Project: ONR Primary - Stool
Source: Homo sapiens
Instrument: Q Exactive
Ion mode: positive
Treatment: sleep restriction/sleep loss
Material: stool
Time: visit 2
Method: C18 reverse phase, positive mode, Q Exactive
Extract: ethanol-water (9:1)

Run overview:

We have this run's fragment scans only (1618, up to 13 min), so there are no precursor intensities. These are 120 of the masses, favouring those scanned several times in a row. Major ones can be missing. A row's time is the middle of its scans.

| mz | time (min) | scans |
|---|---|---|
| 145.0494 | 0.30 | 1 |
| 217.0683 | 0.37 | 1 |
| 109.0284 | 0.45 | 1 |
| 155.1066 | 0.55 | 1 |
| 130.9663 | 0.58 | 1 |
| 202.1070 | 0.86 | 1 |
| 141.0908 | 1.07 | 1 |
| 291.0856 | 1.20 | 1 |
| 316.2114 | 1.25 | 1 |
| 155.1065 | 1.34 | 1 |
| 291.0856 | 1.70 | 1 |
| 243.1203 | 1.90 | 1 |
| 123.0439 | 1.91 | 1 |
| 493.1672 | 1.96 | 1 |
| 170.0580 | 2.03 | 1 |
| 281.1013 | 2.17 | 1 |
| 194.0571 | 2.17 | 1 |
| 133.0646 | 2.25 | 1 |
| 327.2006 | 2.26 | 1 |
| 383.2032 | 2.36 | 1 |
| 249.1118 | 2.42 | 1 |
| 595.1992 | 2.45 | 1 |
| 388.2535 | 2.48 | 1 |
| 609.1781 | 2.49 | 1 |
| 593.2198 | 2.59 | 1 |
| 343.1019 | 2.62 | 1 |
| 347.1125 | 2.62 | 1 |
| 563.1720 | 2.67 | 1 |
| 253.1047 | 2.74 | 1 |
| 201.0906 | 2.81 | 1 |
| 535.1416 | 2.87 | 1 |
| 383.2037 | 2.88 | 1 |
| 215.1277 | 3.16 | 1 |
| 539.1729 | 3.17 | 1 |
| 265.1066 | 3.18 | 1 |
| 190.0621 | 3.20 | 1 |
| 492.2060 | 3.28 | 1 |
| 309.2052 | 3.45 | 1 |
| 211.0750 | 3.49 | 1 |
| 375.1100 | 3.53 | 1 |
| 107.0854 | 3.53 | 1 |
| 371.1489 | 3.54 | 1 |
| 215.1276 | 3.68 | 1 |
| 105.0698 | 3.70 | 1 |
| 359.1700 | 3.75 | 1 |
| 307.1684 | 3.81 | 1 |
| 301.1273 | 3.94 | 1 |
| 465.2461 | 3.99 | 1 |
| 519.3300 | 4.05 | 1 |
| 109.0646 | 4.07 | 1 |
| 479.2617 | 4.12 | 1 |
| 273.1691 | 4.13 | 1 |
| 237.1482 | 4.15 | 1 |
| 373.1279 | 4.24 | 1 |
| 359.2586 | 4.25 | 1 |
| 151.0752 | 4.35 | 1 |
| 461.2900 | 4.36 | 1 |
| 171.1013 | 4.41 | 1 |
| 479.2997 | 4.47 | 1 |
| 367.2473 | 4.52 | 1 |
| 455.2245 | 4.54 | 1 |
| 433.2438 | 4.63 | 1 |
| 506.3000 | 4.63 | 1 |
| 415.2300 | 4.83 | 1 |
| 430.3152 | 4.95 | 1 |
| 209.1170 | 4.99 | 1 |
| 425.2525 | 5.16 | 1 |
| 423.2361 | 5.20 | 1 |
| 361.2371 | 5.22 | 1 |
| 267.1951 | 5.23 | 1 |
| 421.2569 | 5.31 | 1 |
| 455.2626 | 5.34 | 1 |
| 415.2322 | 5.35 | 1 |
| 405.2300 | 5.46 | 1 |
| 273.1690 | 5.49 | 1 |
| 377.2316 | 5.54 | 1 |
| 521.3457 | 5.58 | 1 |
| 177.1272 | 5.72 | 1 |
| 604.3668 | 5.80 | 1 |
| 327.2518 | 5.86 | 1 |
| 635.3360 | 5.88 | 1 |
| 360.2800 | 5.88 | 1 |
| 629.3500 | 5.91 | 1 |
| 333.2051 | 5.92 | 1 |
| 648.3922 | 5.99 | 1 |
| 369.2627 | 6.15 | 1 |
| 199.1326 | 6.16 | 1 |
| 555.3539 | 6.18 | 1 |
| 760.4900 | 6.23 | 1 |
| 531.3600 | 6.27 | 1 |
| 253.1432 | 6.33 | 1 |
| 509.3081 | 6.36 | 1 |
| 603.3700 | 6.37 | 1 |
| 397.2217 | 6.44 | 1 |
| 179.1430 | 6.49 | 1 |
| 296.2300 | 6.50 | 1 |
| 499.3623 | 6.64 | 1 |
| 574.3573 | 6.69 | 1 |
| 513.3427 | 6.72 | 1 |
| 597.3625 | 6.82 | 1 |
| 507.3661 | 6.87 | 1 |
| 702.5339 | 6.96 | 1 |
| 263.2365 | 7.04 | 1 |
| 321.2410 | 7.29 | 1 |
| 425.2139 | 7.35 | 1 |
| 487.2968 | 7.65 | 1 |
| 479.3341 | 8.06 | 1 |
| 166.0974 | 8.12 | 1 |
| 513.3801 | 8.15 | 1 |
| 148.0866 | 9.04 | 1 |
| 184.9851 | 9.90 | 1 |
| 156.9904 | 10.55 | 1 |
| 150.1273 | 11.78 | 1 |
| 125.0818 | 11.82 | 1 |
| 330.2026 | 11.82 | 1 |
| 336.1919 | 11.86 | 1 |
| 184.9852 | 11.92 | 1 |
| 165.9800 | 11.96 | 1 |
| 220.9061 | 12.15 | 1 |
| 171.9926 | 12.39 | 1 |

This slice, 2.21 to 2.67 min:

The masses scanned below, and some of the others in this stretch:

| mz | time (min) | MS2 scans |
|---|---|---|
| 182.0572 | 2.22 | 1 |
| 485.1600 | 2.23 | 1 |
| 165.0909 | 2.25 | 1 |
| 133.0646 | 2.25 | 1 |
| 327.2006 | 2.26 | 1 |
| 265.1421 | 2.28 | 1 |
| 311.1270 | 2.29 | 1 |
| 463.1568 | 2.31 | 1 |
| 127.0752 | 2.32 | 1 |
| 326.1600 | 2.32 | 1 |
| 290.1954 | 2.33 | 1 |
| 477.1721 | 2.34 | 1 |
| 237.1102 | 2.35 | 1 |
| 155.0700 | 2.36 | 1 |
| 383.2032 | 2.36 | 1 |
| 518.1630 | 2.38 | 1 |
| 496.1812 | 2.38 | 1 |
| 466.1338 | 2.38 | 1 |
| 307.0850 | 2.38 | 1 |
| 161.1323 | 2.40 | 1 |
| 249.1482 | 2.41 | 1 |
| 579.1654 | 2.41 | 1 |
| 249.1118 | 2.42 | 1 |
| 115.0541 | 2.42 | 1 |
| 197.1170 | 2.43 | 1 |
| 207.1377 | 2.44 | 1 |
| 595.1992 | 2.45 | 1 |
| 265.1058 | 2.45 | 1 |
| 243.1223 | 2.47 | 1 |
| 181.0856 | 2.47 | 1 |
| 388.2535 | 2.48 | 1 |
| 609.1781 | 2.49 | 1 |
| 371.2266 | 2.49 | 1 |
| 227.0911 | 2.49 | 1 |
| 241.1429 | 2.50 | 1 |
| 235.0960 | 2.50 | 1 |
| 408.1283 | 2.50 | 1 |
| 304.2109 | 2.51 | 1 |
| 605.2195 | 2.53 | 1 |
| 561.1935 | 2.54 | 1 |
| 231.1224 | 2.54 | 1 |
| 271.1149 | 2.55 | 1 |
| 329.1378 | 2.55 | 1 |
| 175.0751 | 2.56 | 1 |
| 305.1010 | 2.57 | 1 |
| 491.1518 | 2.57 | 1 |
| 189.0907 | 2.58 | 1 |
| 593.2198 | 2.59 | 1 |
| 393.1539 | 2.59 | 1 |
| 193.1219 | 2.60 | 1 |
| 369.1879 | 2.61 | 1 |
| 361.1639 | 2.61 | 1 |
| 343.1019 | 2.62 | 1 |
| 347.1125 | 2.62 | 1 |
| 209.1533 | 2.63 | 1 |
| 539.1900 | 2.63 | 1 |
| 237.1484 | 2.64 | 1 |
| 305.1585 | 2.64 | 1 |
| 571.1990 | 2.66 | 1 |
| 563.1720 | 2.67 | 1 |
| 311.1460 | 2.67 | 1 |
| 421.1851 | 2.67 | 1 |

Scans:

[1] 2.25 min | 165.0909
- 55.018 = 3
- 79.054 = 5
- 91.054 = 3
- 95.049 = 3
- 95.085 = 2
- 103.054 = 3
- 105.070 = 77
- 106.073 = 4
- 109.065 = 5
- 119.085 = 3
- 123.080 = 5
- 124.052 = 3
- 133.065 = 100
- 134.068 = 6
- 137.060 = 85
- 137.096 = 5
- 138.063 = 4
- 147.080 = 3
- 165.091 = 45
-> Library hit: Isoeugenol; C10H12O2; [M+H]+; CC=Cc1ccc(O)c(OC)c1. Belongs to Benzenoids > Phenols.
Fragment ions:
  105.070 C8H9+ (loss of C2H4O2)
  109.065 C7H9O+ (loss of C3H4O)
  133.065 C9H9O+ (loss of CH4O)
  137.060 C8H9O2+ (loss of C2H4)
  165.091 precursor

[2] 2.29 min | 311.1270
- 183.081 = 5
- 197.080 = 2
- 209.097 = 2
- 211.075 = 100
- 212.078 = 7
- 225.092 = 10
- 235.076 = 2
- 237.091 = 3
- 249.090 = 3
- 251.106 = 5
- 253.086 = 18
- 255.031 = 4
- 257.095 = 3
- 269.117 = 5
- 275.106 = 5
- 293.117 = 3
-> Composition C19H19O4+; not identified further. Confidence 1.00.
Fragment ions:
  183.081 C13H11O+
  211.075 C14H11O2+
  251.106 C17H15O2+ (loss of C2H4O2)
  253.086 C16H13O3+ (loss of C3H6O)
  269.117 C17H17O3+ (loss of C2H2O)
  275.106 C19H15O2+ (loss of 2 H2O)

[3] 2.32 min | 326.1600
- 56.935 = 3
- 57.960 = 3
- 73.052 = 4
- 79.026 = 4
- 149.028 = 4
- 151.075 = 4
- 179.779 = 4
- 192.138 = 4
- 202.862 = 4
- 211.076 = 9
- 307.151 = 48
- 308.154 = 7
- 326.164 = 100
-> Best ion formula, uncertain: C16H24NO6+. This ion alone may not settle the call.

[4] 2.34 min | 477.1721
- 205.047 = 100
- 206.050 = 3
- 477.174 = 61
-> C22H30NaO10+; most likely C22H30O10 as [M+Na]+. No structure assigned. Confidence 0.71.
Candidates for C22H30O10 [M+Na]+, with the chance of each:
  COc1cc(O)cc(C(OC)C(CO)Oc2c(OC)cc(C(O)C(O)CO)cc2OC)c1, p=0.07
  COc1cc(C(O)C(CO)Oc2c(OC)cc(CC(O)CO)cc2OC)cc(OC)c1O, p=0.03
  other, p=0.90
Fragment ions:
  205.047 C9H10NaO4+
  477.174 precursor

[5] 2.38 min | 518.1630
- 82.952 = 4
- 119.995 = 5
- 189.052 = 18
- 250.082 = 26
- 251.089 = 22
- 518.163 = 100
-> C23H29NNaO11+; most likely C23H29NO11 as [M+Na]+. No structure assigned. This ion alone may not settle the call. Confidence 0.91.
Fragment ions:
  189.052 C9H10NaO3+
  250.082 C11H15NaO5+•
  251.089 C11H16NaO5+
  518.163 precursor

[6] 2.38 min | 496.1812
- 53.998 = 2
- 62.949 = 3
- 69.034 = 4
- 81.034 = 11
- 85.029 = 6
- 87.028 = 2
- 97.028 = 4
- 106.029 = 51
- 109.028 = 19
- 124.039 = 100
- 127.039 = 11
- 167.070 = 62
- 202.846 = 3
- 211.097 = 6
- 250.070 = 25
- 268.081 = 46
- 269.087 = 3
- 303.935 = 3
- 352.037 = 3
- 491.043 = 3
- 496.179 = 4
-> Elutes with scan 5, and the two masses fit one molecule, C23H29NO11, as [M+Na]+ there and [M+H]+ here. So this ion is probably C23H30NO11+.
Candidates for C23H29NO11 [M+H]+, with the chance of each:
  COc1cc(CC(O)CO)cc(OC)c1OC1OC(COC(=O)c2cccnc2)C(O)C(O)C1O (in silico), p=0.13
  other, p=0.87
Fragment ions:
  81.034 C5H5O+
  85.029 C4H5O2+
  106.029 C6H4NO+
  109.028 C6H5O2+
  124.039 C6H6NO2+
  127.039 C6H7O3+
  167.070 C9H11O3+
  211.097 C11H15O4+
  250.070 C12H12NO5+
  268.081 C12H14NO6+
  496.179 precursor

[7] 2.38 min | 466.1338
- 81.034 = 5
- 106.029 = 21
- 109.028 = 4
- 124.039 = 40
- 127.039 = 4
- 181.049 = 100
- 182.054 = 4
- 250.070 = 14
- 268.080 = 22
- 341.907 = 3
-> C21H24NO11+; most likely C21H23NO11 as [M+H]+. No structure assigned. Confidence 1.00. Likely class: Tannins.
Fragment ions:
  81.034 C5H5O+
  106.029 C6H4NO+
  124.039 C6H6NO2+
  181.049 C9H9O4+
  250.070 C12H12NO5+

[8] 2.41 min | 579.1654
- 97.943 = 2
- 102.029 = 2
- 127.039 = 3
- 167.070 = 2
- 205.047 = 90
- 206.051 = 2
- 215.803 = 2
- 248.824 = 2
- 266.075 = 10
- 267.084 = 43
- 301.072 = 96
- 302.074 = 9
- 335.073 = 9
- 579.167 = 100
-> C25H32NaO14+; most likely C25H32O14 as [M+Na]+. No structure assigned. Confidence 0.89.
Candidates for C25H32O14 [M+Na]+, with the chance of each:
  COc1cc(C(=O)OCC2OC(Oc3c(OC)cc(C(O)C(O)CO)cc3OC)C(O)C(O)C2O)ccc1O (in silico), p=0.13
  other, p=0.87
Fragment ions:
  205.047 C9H10NaO4+
  266.075 C11H15NaO6+•
  267.084 C11H16NaO6+
  335.073 C14H16NaO8+
  579.167 precursor

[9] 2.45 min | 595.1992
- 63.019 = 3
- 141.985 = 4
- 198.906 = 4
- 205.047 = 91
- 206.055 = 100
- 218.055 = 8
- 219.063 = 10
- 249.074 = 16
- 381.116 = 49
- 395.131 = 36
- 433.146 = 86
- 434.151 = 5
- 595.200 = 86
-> C26H36NaO14+; most likely C26H36O14 as [M+Na]+. No structure assigned. Confidence 0.99. Likely class: Lignan glycosides.
Candidates for C26H36O14 [M+Na]+, with the chance of each:
  COc1cc(CO)cc(OC)c1OC(CO)C(O)c1cc(OC)c(OC2OC(CO)C(O)C(O)C2O)c(OC)c1 (in silico), p=0.20
  other, p=0.80
Fragment ions:
  205.047 C9H10NaO4+
  206.055 C9H11NaO4+•
  219.063 C10H12NaO4+
  249.074 C11H14NaO5+
  381.116 C16H22NaO9+
  395.131 C17H24NaO9+
  433.146 C20H26NaO9+
  595.200 precursor

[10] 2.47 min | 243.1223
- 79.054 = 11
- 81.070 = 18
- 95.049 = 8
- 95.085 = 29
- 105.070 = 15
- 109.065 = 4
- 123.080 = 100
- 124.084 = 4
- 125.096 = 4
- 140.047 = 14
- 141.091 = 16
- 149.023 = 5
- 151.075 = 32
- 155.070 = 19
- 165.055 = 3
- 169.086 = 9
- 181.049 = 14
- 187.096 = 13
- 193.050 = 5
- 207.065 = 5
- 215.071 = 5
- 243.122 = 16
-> Composition C12H19O5+; not identified further. Confidence 0.99.
Fragment ions:
  79.054 C6H7+
  81.070 C6H9+
  95.049 C6H7O+
  95.085 C7H11+
  105.070 C8H9+
  140.047 C7H8O3+•
  141.091 C8H13O2+
  151.075 C9H11O2+ (loss of C3H8O3)
  155.070 C8H11O3+ (loss of C4H8O2)
  169.086 C9H13O3+ (loss of C3H6O2)
  181.049 C9H9O4+
  187.096 C9H15O4+ (loss of C3H4O)
  243.122 precursor

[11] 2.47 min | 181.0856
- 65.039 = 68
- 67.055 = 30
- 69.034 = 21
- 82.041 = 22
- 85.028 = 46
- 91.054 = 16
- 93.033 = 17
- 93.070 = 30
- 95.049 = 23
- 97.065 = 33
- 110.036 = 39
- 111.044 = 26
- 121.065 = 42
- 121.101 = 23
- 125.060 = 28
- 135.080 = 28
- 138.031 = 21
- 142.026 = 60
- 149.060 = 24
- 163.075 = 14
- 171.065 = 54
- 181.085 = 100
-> Composition C10H13O3+; not identified further. Confidence 0.99.
Fragment ions:
  65.039 C5H5+
  67.055 C5H7+
  69.034 C4H5O+
  85.028 C4H5O2+ (loss of C6H8O)
  91.054 C7H7+ (loss of C3H6O3)
  93.033 C6H5O+ (loss of C4H8O2)
  93.070 C7H9+ (loss of C3H4O3)
  95.049 C6H7O+ (loss of C4H6O2)
  97.065 C6H9O+ (loss of C4H4O2)
  110.036 C6H6O2+•
  111.044 C6H7O2+ (loss of C4H6O)
  121.065 C8H9O+ (loss of C2H4O2)
  125.060 C7H9O2+ (loss of C3H4O)
  138.031 C7H6O3+•
  149.060 C9H9O2+ (loss of CH4O)
  163.075 C10H11O2+ (loss of H2O)
  181.085 precursor

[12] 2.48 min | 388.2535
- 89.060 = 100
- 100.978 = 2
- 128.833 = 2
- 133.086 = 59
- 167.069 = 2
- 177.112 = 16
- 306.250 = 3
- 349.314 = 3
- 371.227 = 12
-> C16H34O9, seen as [M+NH4]+; assigned to Octaethylene glycol, OCCOCCOCCOCCOCCOCCOCCOCCO. Confidence 0.90. Likely class: Organooxygen compounds.
Candidates for C16H34O9 [M+NH4]+, with the chance of each:
  Octaethylene glycol, OCCOCCOCCOCCOCCOCCOCCOCCO, p=0.90
  other, p=0.10
Fragment ions:
  89.060 C4H9O2+ (piece *CCOCCO)
  177.112 C8H17O4+ (piece *CCOCCOCCOCCO)
  371.227 C16H35O9+ (loss of NH3)

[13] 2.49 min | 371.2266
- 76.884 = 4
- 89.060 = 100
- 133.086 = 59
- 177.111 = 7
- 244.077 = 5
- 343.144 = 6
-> Comes out with scan 12, and together they fit one molecule, C16H34O9, as [M+NH4]+ there and [M+H]+ here. C16H34O9, seen as [M+H]+; assigned to Octaethylene glycol, OCCOCCOCCOCCOCCOCCOCCOCCO. Confidence 0.91. Likely class: Organooxygen compounds.
Candidates for C16H34O9 [M+H]+, with the chance of each:
  Octaethylene glycol, OCCOCCOCCOCCOCCOCCOCCOCCO, p=0.91
  other, p=0.09
Fragment ions:
  89.060 C4H9O2+ (piece *CCOCCO)
  177.111 C8H17O4+ (piece *CCOCCOCCOCCO)

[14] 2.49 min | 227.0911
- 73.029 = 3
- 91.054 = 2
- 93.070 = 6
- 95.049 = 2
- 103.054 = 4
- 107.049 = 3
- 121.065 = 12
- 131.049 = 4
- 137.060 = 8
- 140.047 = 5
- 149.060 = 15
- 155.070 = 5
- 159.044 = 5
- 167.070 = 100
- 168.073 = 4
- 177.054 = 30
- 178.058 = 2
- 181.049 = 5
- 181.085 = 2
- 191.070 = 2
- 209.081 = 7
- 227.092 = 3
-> Composition C11H15O5+; not identified further. Confidence 1.00.
Fragment ions:
  93.070 C7H9+
  103.054 C8H7+
  121.065 C8H9O+
  131.049 C9H7O+
  137.060 C8H9O2+ (loss of C3H6O3)
  149.060 C9H9O2+ (loss of C2H6O3)
  155.070 C8H11O3+ (loss of C3H4O2)
  159.044 C10H7O2+
  167.070 C9H11O3+ (loss of C2H4O2)
  177.054 C10H9O3+
  181.049 C9H9O4+ (loss of C2H6O)
  209.081 C11H13O4+ (loss of H2O)
  227.092 precursor

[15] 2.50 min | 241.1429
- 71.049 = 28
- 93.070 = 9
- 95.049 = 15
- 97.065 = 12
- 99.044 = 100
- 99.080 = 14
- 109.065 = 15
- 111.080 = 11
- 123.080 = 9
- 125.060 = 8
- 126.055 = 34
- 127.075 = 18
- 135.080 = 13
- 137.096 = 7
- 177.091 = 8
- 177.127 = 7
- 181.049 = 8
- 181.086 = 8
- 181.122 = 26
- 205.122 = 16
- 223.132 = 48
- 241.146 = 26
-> Composition C13H21O4+; not identified further. Confidence 0.99.
Candidates for C13H20O4 [M+H]+, with the chance of each:
  tridecane-2,5,8,11-tetrone, CCC(=O)CCC(=O)CCC(=O)CCC(C)=O, p=0.10
  tridecane-2,5,8,12-tetrone, CC(=O)CCCC(=O)CCC(=O)CCC(C)=O, p=0.06
  tridecane-2,5,9,12-tetrone, CC(=O)CCC(=O)CCCC(=O)CCC(C)=O, p=0.06
  other, p=0.78
Fragment ions:
  71.049 C4H7O+
  93.070 C7H9+
  95.049 C6H7O+
  97.065 C6H9O+
  99.044 C5H7O2+
  99.080 C6H11O+
  109.065 C7H9O+
  111.080 C7H11O+
  125.060 C7H9O2+
  127.075 C7H11O2+
  137.096 C9H13O+
  177.091 C11H13O2+
  177.127 C12H17O+ (loss of CH2O2 + H2O)
  181.086 C10H13O3+ (loss of C3H8O)
  181.122 C11H17O2+ (loss of C2H4O2)
  205.122 C13H17O2+ (loss of 2 H2O)
  223.132 C13H19O3+ (loss of H2O)
  241.146 precursor

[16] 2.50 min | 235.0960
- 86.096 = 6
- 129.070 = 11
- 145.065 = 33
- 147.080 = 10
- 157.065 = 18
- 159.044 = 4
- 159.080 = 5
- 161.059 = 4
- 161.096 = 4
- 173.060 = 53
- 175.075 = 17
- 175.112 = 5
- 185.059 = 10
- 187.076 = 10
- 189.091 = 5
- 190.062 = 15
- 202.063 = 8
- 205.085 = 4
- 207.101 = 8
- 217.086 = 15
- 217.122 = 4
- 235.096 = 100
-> The ion is best explained as C13H15O4+.
Fragment ions:
  129.070 C10H9+
  145.065 C10H9O+ (loss of C3H6O3)
  147.080 C10H11O+ (loss of C3H4O3)
  157.065 C11H9O+ (loss of C2H6O3)
  159.044 C10H7O2+ (loss of C3H8O2)
  159.080 C11H11O+ (loss of C2H4O3)
  161.059 C10H9O2+ (loss of C3H6O2)
  161.096 C11H13O+ (loss of C2H2O3)
  173.060 C11H9O2+ (loss of C2H6O2)
  175.075 C11H11O2+ (loss of C2H4O2)
  185.059 C12H9O2+
  187.076 C12H11O2+ (loss of CH4O2)
  189.091 C12H13O2+ (loss of CH2O2)
  190.062 C11H10O3+•
  202.063 C12H10O3+•
  205.085 C12H13O3+ (loss of CH2O)
  207.101 C12H15O3+ (loss of CO)
  217.086 C13H13O3+ (loss of H2O)
  235.096 precursor

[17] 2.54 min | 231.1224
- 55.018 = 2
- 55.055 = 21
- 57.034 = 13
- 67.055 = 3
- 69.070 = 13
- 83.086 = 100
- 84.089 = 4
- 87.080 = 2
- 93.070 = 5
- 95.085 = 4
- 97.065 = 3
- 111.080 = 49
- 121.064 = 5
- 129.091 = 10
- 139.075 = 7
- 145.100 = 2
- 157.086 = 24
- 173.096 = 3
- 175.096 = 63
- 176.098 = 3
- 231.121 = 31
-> Composition C11H19O5+; not identified further. Confidence 0.99.
Candidates for C11H18O5 [M+H]+, with the chance of each:
  8-(oxiran-2-ylmethoxy)-8-oxooctanoic acid, O=C(O)CCCCCCC(=O)OCC1CO1, p=0.24
  O=C1CCCCCCC(=O)OC(CO)CO1 (in silico), p=0.03
  other, p=0.73
Fragment ions:
  55.055 C4H7+
  57.034 C3H5O+
  69.070 C5H9+
  83.086 C6H11+
  93.070 C7H9+
  95.085 C7H11+
  111.080 C7H11O+
  121.064 C8H9O+
  129.091 C7H13O2+
  139.075 C8H11O2+ (loss of C3H8O3)
  157.086 C8H13O3+ (loss of C3H6O2)
  175.096 C8H15O4+ (loss of C3H4O)
  231.121 precursor

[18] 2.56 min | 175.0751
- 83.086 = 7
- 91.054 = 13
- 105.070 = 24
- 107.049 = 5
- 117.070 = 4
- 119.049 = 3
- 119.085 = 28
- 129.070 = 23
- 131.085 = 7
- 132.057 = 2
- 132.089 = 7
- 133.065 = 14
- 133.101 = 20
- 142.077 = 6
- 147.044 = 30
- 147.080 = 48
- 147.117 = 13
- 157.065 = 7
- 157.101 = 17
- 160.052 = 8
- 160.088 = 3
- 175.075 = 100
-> Composition C11H11O2+; not identified further. Confidence 0.99.
Fragment ions:
  91.054 C7H7+ (loss of C4H4O2)
  105.070 C8H9+ (loss of C3H2O2)
  107.049 C7H7O+ (loss of C4H4O)
  117.070 C9H9+ (loss of C2H2O2)
  119.049 C8H7O+ (loss of C3H4O)
  119.085 C9H11+ (loss of C2O2)
  129.070 C10H9+ (loss of CH2O2)
  131.085 C10H11+ (loss of CO2)
  133.065 C9H9O+ (loss of C2H2O)
  147.044 C9H7O2+ (loss of C2H4)
  147.080 C10H11O+ (loss of CO)
  157.065 C11H9O+ (loss of H2O)
  160.052 C10H8O2+•
  175.075 precursor

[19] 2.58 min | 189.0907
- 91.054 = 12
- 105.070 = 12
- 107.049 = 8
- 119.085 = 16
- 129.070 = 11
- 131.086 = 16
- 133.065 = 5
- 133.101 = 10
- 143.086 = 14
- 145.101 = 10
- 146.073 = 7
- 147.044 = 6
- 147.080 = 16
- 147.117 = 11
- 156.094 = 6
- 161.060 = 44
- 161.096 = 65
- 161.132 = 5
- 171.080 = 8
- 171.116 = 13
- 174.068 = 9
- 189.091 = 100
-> Composition C12H13O2+; not identified further. Confidence 1.00.
Fragment ions:
  91.054 C7H7+ (loss of C5H6O2)
  105.070 C8H9+ (loss of C4H4O2)
  107.049 C7H7O+ (loss of C5H6O)
  119.085 C9H11+ (loss of C3H2O2)
  129.070 C10H9+ (loss of C2H4O2)
  131.086 C10H11+ (loss of C2H2O2)
  133.065 C9H9O+ (loss of C3H4O)
  143.086 C11H11+ (loss of CH2O2)
  145.101 C11H13+ (loss of CO2)
  146.073 C10H10O+•
  147.044 C9H7O2+ (loss of C3H6)
  147.080 C10H11O+ (loss of C2H2O)
  161.060 C10H9O2+ (loss of C2H4)
  161.096 C11H13O+ (loss of CO)
  171.080 C12H11O+ (loss of H2O)
  174.068 C11H10O2+•
  189.091 precursor

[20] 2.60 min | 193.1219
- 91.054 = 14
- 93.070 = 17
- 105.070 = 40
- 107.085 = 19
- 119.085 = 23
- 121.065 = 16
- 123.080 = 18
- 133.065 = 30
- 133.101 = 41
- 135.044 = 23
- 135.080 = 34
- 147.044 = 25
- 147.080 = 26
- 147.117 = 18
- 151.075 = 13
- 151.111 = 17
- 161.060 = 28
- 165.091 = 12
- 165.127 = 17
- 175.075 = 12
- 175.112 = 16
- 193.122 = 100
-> Composition C12H17O2+; not identified further. Confidence 1.00.
Candidates for C12H18O3 [M+H-H2O]+, with the chance of each:
  Jasmonic acid, CCC=CCC1C(=O)CCC1CC(=O)O, p=0.11
  other, p=0.89
Fragment ions:
  91.054 C7H7+
  93.070 C7H9+
  105.070 C8H9+ (loss of C4H8O2)
  107.085 C8H11+ (loss of C4H6O2)
  119.085 C9H11+ (loss of C3H6O2)
  121.065 C8H9O+ (loss of C4H8O)
  133.065 C9H9O+ (loss of C3H8O)
  135.044 C8H7O2+ (loss of C4H10)
  147.080 C10H11O+ (loss of C2H6O)
  147.117 C11H15+ (loss of CH2O2)
  151.075 C9H11O2+ (loss of C3H6)
  151.111 C10H15O+ (loss of C2H2O)
  165.091 C10H13O2+ (loss of C2H4)
  165.127 C11H17O+ (loss of CO)
  175.112 C12H15O+ (loss of H2O)
  193.122 precursor

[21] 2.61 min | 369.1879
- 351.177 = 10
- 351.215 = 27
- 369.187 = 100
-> Best ion formula, uncertain: C17H30NaO7+. This ion alone may not settle the call.

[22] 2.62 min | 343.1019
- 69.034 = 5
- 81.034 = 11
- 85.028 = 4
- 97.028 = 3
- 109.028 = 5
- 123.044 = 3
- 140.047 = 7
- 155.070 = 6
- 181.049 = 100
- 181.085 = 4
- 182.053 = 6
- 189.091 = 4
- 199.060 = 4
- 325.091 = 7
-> Tentatively COc1cc(C(=O)OCC2OC(O)C(O)C(O)C2O)cc(OC)c1O or a related isomer (C15H20O10, [M+H-H2O]+). Confidence 0.59. Likely class: Tannins.
Fragment ions:
  69.034 C4H5O+
  81.034 C5H5O+
  85.028 C4H5O2+
  109.028 C6H5O2+
  155.070 C8H11O3+
  181.049 C9H9O4+
  181.085 C10H13O3+
  325.091 C15H17O8+ (loss of H2O)

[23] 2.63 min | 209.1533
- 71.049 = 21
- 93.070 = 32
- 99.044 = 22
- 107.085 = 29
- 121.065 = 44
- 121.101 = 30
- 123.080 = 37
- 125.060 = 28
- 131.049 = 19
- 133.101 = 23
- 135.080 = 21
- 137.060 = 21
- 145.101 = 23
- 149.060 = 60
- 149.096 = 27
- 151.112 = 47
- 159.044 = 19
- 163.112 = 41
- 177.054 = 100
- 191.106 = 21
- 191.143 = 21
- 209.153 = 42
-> C13H21O2+; most likely C13H20O2 as [M+H]+. No structure assigned. Confidence 0.89.
Fragment ions:
  71.049 C4H7O+
  93.070 C7H9+
  99.044 C5H7O2+
  107.085 C8H11+
  121.065 C8H9O+ (loss of C5H12O)
  125.060 C7H9O2+ (loss of C6H12)
  137.060 C8H9O2+ (loss of C5H12)
  145.101 C11H13+
  149.096 C10H13O+ (loss of C3H8O)
  151.112 C10H15O+ (loss of C3H6O)
  163.112 C11H15O+ (loss of C2H6O)
  191.143 C13H19O+ (loss of H2O)
  209.153 precursor

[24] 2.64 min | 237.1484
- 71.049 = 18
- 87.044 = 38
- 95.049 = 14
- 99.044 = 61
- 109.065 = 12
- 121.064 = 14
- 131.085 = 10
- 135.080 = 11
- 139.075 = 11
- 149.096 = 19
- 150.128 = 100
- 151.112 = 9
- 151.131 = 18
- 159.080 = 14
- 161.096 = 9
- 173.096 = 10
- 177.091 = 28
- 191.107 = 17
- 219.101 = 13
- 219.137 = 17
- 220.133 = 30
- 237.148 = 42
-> C14H21O3+; most likely C14H20O3 as [M+H]+. No structure assigned. Confidence 0.93.
Fragment ions:
  71.049 C4H7O+
  87.044 C4H7O2+
  95.049 C6H7O+
  99.044 C5H7O2+
  109.065 C7H9O+
  121.064 C8H9O+
  131.085 C10H11+
  139.075 C8H11O2+ (loss of C6H10O)
  149.096 C10H13O+ (loss of C4H8O2)
  151.112 C10H15O+ (loss of C4H6O2)
  159.080 C11H11O+
  161.096 C11H13O+ (loss of C3H8O2)
  173.096 C12H13O+
  177.091 C11H13O2+ (loss of C3H8O)
  191.107 C12H15O2+ (loss of C2H6O)
  219.137 C14H19O2+ (loss of H2O)
  237.148 precursor

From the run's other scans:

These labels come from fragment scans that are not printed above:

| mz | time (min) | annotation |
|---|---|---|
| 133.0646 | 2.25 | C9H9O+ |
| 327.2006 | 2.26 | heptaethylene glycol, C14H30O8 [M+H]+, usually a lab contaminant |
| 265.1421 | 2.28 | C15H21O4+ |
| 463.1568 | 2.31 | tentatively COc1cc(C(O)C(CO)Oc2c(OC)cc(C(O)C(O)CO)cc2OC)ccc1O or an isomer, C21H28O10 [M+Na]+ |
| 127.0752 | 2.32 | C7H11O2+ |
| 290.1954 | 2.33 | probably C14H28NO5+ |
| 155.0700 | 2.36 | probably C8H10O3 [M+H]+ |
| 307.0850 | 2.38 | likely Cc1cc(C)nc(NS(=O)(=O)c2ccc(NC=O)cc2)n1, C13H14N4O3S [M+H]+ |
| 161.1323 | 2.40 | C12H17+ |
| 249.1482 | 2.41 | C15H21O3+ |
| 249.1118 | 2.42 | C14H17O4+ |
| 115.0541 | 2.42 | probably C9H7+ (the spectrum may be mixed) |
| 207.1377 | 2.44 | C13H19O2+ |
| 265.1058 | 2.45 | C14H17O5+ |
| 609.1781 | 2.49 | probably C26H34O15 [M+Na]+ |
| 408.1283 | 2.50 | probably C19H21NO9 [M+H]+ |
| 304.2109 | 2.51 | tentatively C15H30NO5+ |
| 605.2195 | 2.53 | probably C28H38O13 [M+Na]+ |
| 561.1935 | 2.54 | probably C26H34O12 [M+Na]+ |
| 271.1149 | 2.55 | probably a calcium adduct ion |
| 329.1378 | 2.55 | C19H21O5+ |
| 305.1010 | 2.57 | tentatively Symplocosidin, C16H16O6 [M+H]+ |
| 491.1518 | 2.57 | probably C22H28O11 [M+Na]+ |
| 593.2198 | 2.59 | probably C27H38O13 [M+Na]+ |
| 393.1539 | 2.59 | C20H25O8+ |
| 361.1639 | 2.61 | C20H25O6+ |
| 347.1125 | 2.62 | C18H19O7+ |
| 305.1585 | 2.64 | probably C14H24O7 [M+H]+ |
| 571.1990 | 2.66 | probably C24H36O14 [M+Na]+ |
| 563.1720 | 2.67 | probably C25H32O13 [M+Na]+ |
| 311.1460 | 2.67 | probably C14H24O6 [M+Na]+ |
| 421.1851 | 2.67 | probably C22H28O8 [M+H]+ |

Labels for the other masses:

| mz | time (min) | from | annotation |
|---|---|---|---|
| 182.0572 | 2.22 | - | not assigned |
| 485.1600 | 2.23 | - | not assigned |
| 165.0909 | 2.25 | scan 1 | putatively Isoeugenol, C10H12O2 [M+H]+ |
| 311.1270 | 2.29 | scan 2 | C19H19O4+ |
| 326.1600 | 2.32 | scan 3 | tentatively C16H24NO6+ |
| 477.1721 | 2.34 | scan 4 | probably C22H30O10 [M+Na]+ |
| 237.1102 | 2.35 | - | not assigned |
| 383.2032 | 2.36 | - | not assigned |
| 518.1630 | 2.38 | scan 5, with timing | probably [M+Na]+ of the molecule that gives 496.1812 (C23H29NO11) |
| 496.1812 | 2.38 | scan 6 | probably C23H29NO11 [M+H]+ |
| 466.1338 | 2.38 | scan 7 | probably C21H23NO11 [M+H]+ |
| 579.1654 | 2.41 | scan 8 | probably C25H32O14 [M+Na]+ |
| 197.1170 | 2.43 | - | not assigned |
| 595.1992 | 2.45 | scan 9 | probably C26H36O14 [M+Na]+ |
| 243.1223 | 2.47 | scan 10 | C12H19O5+ |
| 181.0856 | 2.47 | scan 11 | C10H13O3+ |
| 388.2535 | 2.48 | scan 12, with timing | probably [M+NH4]+ of the molecule that gives 371.2266 (Octaethylene glycol), usually a lab contaminant |
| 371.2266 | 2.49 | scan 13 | Octaethylene glycol, C16H34O9 [M+H]+, usually a lab contaminant |
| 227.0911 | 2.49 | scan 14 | C11H15O5+ |
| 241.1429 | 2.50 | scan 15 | C13H21O4+ |
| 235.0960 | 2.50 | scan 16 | C13H15O4+ |
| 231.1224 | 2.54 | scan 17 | C11H19O5+ |
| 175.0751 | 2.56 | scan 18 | C11H11O2+ |
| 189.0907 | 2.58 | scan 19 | C12H13O2+ |
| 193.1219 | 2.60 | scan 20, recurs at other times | C12H17O2+ (perhaps background, or a peak's tail) |
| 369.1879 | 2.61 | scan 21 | tentatively C17H30NaO7+ |
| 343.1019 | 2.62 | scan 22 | tentatively COc1cc(C(=O)OCC2OC(O)C(O)C(O)C2O)cc(OC)c1O or an isomer, C15H20O10 [M+H-H2O]+ |
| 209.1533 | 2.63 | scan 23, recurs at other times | probably C13H20O2 [M+H]+ (perhaps background, or a peak's tail) |
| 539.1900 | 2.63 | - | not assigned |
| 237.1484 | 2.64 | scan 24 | probably C14H20O3 [M+H]+ |

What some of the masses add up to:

- At 2.38 min, 2 masses probably come from one molecule, C23H29NO11: 496.1812 [M+H]+ and 518.1630 [M+Na]+.
- At 2.49 min, 2 masses probably come from one molecule, Octaethylene glycol (C16H34O9), usually a lab contaminant: 371.2266 [M+H]+ and 388.2535 [M+NH4]+.